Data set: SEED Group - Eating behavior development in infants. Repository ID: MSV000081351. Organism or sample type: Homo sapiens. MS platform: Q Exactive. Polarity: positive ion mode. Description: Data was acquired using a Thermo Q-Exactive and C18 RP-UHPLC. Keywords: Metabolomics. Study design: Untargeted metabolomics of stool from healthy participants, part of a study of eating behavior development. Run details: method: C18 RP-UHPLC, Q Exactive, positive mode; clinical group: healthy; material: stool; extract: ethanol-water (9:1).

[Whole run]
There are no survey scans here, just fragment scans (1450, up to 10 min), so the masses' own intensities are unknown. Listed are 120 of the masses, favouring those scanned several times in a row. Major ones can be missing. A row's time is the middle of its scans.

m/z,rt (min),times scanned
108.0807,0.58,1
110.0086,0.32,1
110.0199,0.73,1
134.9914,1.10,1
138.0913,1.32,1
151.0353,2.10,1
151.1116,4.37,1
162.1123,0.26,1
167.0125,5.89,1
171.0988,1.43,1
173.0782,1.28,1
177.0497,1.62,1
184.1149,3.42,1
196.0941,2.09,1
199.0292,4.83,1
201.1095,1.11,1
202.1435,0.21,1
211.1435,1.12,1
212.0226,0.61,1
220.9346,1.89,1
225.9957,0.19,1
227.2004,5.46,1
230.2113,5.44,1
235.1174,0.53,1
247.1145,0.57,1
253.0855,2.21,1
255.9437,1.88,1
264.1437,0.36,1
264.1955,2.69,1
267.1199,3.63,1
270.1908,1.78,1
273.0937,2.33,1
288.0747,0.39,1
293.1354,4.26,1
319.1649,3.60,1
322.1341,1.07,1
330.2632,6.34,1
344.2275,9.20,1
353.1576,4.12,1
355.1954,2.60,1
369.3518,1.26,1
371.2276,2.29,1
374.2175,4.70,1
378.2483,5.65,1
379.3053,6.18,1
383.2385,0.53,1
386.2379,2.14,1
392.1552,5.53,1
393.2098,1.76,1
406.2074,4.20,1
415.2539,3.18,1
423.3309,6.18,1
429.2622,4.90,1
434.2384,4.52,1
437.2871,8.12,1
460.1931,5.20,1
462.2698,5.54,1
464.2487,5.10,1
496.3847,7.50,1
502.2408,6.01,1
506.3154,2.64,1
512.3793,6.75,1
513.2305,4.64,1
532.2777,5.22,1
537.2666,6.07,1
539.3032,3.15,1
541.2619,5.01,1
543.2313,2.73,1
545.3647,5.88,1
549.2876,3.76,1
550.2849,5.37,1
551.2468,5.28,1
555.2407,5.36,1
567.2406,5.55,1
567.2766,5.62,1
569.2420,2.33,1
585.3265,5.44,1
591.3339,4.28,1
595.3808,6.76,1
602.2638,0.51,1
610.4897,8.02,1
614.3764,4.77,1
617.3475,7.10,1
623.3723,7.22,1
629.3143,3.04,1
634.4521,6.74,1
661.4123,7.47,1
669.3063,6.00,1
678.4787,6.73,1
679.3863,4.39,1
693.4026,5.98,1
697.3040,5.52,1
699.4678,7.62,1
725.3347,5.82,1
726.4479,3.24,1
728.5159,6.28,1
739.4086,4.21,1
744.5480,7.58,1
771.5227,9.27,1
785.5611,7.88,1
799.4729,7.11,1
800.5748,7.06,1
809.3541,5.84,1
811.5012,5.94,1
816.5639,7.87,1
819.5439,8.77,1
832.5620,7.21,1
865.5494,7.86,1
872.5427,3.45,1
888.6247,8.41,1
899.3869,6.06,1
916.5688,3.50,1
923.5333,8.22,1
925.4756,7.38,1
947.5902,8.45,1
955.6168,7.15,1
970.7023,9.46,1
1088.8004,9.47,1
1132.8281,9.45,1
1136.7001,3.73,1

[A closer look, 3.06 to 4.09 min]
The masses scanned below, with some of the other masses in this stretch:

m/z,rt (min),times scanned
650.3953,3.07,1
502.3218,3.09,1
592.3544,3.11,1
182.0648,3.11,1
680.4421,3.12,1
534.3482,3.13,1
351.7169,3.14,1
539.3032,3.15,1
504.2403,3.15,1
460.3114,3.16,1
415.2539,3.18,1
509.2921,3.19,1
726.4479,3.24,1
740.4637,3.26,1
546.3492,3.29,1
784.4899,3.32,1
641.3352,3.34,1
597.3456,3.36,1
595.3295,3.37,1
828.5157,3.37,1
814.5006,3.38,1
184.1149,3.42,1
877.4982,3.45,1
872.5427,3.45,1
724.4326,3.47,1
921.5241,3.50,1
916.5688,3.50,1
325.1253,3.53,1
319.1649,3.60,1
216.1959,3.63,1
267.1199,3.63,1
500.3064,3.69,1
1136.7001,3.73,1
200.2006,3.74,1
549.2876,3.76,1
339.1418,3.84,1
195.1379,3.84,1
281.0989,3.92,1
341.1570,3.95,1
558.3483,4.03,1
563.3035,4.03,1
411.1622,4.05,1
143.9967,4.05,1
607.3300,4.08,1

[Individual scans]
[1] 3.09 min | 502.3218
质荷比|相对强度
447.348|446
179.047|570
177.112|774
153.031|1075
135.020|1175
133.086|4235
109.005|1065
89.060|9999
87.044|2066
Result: Ion formula C22H48NO11+; adduct and structure open. (p = 0.94). Class: Organooxygen compounds.
Ranked candidates: NCCOCCOCCOCCOCCOCCOCCOCCOCCOCCOCCO as [M+H]+ 0.24; C=COCCOCCOCCOCCOCCOCCOCCOCCOCCOCCO as [M+NH4]+ 0.16; CC(C)(C)OC(=O)COCCOCCOCCOCCOCCOCCOCCOCCO as [M+NH4]+ 0.04; CCOCCOCCOCCOCCOCCOCCOCCOCCOCCOC(C)=O as [M+NH4]+ 0.04; CCOCCOCCOCCOCCOCCOCCOCCOCCOCCC(=O)OC as [M+NH4]+ 0.03; not listed 0.49
Annotated peaks: 177.112 C8H17O4+; 89.060 C4H9O2+; 87.044 C4H7O2+

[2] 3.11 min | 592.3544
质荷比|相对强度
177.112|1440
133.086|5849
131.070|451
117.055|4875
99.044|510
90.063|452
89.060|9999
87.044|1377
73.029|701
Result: [M+NH4]+ of C25H50O14, probably COC(=O)COCCOCCOCCOCCOCCOCCOCCOCCOCCOCCOCCO. (p = 0.72). Class: Carboxylic acids and derivatives.
Ranked candidates for C25H50O14 [M+NH4]+: COC(=O)COCCOCCOCCOCCOCCOCCOCCOCCOCCOCCOCCO 0.72; not listed 0.28
Annotated peaks: 177.112 C8H17O4+ (*CCOCCOCCOCCO); 131.070 C6H11O3+; 117.055 C5H9O3+; 99.044 C5H7O2+; 89.060 C4H9O2+ (*CCOCCO); 87.044 C4H7O2+; 73.029 C3H5O2+

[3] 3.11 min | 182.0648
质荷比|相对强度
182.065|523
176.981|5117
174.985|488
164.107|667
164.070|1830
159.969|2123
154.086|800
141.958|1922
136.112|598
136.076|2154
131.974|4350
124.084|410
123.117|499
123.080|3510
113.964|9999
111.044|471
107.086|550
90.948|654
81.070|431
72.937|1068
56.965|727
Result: Low-mass fragments fit 136.076 C8H10NO+, 123.080 C8H11O+, 107.086 C8H11+. Possible markers: 136.076 (tyrosine immonium).

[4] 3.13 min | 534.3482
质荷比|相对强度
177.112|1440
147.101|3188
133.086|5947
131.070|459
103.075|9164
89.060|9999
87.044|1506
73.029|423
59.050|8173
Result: [M+NH4]+ of C23H48O12, probably COCCOCCOCCOCCOCCOCCOCCOCCOCCOCCOCCO. (p = 0.72). Class: Organooxygen compounds.
Ranked candidates for C23H48O12 [M+NH4]+: COCCOCCOCCOCCOCCOCCOCCOCCOCCOCCOCCO 0.72; not listed 0.28
Annotated peaks: 177.112 C8H17O4+; 147.101 C7H15O3+ (*CCOCCOCCOC); 131.070 C6H11O3+; 103.075 C5H11O2+ (*CCOCCOC); 89.060 C4H9O2+; 87.044 C4H7O2+; 73.029 C3H5O2+; 59.050 C3H7O+

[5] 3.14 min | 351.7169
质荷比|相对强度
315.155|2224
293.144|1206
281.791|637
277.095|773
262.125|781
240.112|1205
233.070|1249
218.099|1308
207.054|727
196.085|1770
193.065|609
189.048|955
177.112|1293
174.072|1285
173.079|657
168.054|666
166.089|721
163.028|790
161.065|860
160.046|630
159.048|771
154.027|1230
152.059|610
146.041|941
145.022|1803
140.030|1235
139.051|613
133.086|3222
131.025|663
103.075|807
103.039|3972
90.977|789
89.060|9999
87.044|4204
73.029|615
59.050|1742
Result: Low-mass fragments fit 103.075 C5H11O2+, 103.039 C4H7O3+, 89.060 C4H9O2+, 87.044 C4H7O2+, 73.029 C3H5O2+, 59.050 C3H7O+. Possible markers: 89.060 (polyethylene glycol unit).

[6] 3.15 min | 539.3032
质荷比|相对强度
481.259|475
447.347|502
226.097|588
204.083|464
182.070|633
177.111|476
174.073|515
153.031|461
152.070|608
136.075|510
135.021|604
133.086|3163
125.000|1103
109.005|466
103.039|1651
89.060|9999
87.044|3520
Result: Elutes with scan 4, and the two masses fit one molecule, C23H48O12, as [M+NH4]+ there and [M+Na]+ here. Without that clue: Low-mass fragments fit 152.070 C8H10NO2+, 136.075 C8H10NO+, 103.039 C4H7O3+, 89.060 C4H9O2+, 87.044 C4H7O2+. Possible markers: 89.060 (polyethylene glycol unit).

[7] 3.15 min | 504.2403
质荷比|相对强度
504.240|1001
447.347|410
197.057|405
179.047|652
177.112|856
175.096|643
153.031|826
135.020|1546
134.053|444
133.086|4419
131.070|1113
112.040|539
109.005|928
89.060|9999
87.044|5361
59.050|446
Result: Low-mass fragments fit 131.070 C6H11O3+, 89.060 C4H9O2+, 87.044 C4H7O2+. Possible markers: 89.060 (polyethylene glycol unit).

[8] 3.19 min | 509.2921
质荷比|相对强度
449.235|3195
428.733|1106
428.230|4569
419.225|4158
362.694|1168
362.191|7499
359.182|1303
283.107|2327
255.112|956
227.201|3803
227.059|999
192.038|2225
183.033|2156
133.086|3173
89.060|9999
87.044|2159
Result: Low-mass fragments fit 89.060 C4H9O2+, 87.044 C4H7O2+. Possible markers: 89.060 (polyethylene glycol unit).

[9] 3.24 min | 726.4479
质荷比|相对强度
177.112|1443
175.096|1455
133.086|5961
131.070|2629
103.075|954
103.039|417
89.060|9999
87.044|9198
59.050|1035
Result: C31H68NO17+; most likely C31H64O17 as [M+NH4]+. No structure assigned. (p = 0.71).
Annotated peaks: 177.112 C8H17O4+; 175.096 C8H15O4+; 131.070 C6H11O3+; 103.075 C5H11O2+; 103.039 C4H7O3+; 89.060 C4H9O2+; 87.044 C4H7O2+; 59.050 C3H7O+

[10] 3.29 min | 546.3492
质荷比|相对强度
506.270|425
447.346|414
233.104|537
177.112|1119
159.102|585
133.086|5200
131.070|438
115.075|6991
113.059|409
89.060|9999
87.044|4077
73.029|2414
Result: [M+NH4]+ of C24H48O12; best candidate, uncertain: C=COCCOCCOCCOCCOCCOCCOCCOCCOCCOCCOCCO. (p = 0.53).
Ranked candidates for C24H48O12 [M+NH4]+: C=COCCOCCOCCOCCOCCOCCOCCOCCOCCOCCOCCO 0.53; not listed 0.47
Annotated peaks: 177.112 C8H17O4+; 159.102 C8H15O3+; 131.070 C6H11O3+; 115.075 C6H11O2+; 113.059 C6H9O2+; 89.060 C4H9O2+; 87.044 C4H7O2+; 73.029 C3H5O2+

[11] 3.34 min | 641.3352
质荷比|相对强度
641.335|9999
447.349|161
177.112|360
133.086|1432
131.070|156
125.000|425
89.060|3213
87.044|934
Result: Tentative composition C27H54NaO15+. This ion alone may not settle the call. (p = 0.58).
Annotated peaks: 641.335 C27H54NaO15+ (precursor); 177.112 C8H17O4+; 131.070 C6H11O3+; 89.060 C4H9O2+; 87.044 C4H7O2+

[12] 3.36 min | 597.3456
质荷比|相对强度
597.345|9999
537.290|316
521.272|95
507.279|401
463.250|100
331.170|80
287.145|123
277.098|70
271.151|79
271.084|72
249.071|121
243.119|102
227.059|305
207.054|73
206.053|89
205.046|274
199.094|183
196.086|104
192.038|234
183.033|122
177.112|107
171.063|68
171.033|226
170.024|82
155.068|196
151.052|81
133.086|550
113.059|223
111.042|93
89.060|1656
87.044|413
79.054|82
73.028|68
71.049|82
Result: Low-mass fragments fit 113.059 C6H9O2+, 89.060 C4H9O2+, 87.044 C4H7O2+. Possible markers: 89.060 (polyethylene glycol unit).

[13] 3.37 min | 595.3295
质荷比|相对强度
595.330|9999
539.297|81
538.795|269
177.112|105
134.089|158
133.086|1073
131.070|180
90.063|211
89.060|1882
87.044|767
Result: C26H52NaO13+; most likely C26H52O13 as [M+Na]+. No structure assigned. This ion alone may not settle the call. (p = 0.80).
Annotated peaks: 595.330 C26H52NaO13+ (precursor); 177.112 C8H17O4+; 131.070 C6H11O3+; 89.060 C4H9O2+; 87.044 C4H7O2+

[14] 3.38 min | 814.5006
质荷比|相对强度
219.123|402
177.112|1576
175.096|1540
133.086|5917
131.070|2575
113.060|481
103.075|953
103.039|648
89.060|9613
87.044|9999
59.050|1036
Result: C35H76NO19+; most likely C35H72O19 as [M+NH4]+. No structure assigned. This scan alone may not settle the call. (p = 0.84).
Ranked candidates for C35H72O19 [M+NH4]+: OCCOCCOCCOCCOCCOCCOCCOCCOCCOCCOCCOCCOCCOCCOCCOCCOCC(O)CO (in silico) 0.06; OCCOCCOCCOCCOCC(COCCOCCOCCO)(COCCOCCOCCOCCO)COCCOCCOCCOCCO 0.04; not listed 0.90
Annotated peaks: 219.123 C10H19O5+; 177.112 C8H17O4+; 175.096 C8H15O4+; 131.070 C6H11O3+; 113.060 C6H9O2+; 103.075 C5H11O2+; 103.039 C4H7O3+; 89.060 C4H9O2+; 87.044 C4H7O2+; 59.050 C3H7O+

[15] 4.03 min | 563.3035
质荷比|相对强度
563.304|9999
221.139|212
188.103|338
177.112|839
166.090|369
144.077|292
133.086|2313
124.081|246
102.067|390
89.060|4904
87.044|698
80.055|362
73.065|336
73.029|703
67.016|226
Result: C25H48NaO12+; most likely C25H48O12 as [M+Na]+. No structure assigned. This ion alone may not settle the call. (p = 0.83).
Annotated peaks: 563.304 C25H48NaO12+ (precursor); 221.139 C10H21O5+; 177.112 C8H17O4+; 89.060 C4H9O2+; 87.044 C4H7O2+; 73.065 C4H9O+; 73.029 C3H5O2+; 67.016 C2H4NaO+

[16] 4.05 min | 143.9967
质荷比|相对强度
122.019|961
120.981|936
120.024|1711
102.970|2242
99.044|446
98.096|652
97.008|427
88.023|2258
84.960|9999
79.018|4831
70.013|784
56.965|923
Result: Likely inorganic or metal-containing ion. This scan alone may not settle the call. (p = 0.78)

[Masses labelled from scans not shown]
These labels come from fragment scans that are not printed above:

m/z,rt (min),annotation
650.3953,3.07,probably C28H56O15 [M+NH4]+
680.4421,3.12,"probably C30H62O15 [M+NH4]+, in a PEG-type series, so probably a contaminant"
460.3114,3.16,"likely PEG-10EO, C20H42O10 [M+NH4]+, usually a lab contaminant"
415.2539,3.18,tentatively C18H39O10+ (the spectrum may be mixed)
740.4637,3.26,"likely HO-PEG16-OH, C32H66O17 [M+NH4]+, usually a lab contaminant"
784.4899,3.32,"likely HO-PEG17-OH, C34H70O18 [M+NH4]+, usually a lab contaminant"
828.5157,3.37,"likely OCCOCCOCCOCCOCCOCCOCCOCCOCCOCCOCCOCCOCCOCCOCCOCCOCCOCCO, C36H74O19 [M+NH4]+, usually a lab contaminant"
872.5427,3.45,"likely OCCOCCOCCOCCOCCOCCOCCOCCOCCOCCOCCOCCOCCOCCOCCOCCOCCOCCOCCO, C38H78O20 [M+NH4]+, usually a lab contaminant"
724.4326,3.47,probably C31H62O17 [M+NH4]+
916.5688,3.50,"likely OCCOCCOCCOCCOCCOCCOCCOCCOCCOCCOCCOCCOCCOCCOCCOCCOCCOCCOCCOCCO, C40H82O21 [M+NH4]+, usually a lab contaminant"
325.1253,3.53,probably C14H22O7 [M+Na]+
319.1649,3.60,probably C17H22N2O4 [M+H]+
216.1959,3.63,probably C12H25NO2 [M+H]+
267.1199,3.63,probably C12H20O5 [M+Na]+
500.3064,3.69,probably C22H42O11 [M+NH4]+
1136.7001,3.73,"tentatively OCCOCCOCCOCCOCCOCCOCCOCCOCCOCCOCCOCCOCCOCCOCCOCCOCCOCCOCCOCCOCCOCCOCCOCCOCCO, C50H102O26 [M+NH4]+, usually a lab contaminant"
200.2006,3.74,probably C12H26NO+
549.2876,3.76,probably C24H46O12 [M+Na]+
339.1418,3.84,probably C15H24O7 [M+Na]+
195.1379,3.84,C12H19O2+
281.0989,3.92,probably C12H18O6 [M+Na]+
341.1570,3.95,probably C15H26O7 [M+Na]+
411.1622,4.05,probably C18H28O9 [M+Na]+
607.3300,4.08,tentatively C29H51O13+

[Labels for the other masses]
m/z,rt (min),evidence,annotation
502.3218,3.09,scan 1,C22H48NO11+
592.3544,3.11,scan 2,"likely COC(=O)COCCOCCOCCOCCOCCOCCOCCOCCOCCOCCOCCO, C25H50O14 [M+NH4]+, usually a lab contaminant"
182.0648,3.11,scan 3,unassigned
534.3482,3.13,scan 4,"likely COCCOCCOCCOCCOCCOCCOCCOCCOCCOCCOCCO, C23H48O12 [M+NH4]+, usually a lab contaminant"
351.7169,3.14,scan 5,unassigned
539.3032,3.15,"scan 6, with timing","probably [M+Na]+ of the molecule that gives 534.3482 (likely COCCOCCOCCOCCOCCOCCOCCOCCOCCOCCOCCO), usually a lab contaminant"
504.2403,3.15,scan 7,unassigned
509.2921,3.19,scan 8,unassigned
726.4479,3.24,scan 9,probably C31H64O17 [M+NH4]+
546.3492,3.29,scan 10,"tentatively C=COCCOCCOCCOCCOCCOCCOCCOCCOCCOCCOCCO, C24H48O12 [M+NH4]+, usually a lab contaminant"
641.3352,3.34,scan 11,tentatively C27H54NaO15+
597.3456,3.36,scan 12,unassigned
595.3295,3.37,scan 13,probably C26H52O13 [M+Na]+
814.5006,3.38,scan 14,probably C35H72O19 [M+NH4]+
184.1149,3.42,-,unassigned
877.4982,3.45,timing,"probably [M+Na]+ of the molecule that gives 872.5427 (C38H78O20), usually a lab contaminant"
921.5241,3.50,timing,"probably [M+Na]+ of the molecule that gives 916.5688 (C40H82O21), usually a lab contaminant"
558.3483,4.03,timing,probably [M+NH4]+ of the molecule that gives 563.3035 (C25H48O12)
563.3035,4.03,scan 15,probably C25H48O12 [M+Na]+
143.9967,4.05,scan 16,probably an inorganic or metal-containing ion

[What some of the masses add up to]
- At 3.13 min, 2 masses probably come from one molecule, likely COCCOCCOCCOCCOCCOCCOCCOCCOCCOCCOCCO (C23H48O12), usually a lab contaminant: 534.3482 [M+NH4]+ and 539.3032 [M+Na]+.
- At 3.45 min, 2 masses probably come from one molecule, likely OCCOCCOCCOCCOCCOCCOCCOCCOCCOCCOCCOCCOCCOCCOCCOCCOCCOCCOCCO (C38H78O20), usually a lab contaminant: 872.5427 [M+NH4]+ and 877.4982 [M+Na]+.
- At 3.50 min, 2 masses probably come from one molecule, likely OCCOCCOCCOCCOCCOCCOCCOCCOCCOCCOCCOCCOCCOCCOCCOCCOCCOCCOCCOCCO (C40H82O21), usually a lab contaminant: 916.5688 [M+NH4]+ and 921.5241 [M+Na]+.
- At 4.03 min, 2 masses probably come from one molecule, C25H48O12: 563.3035 [M+Na]+ and 558.3483 [M+NH4]+.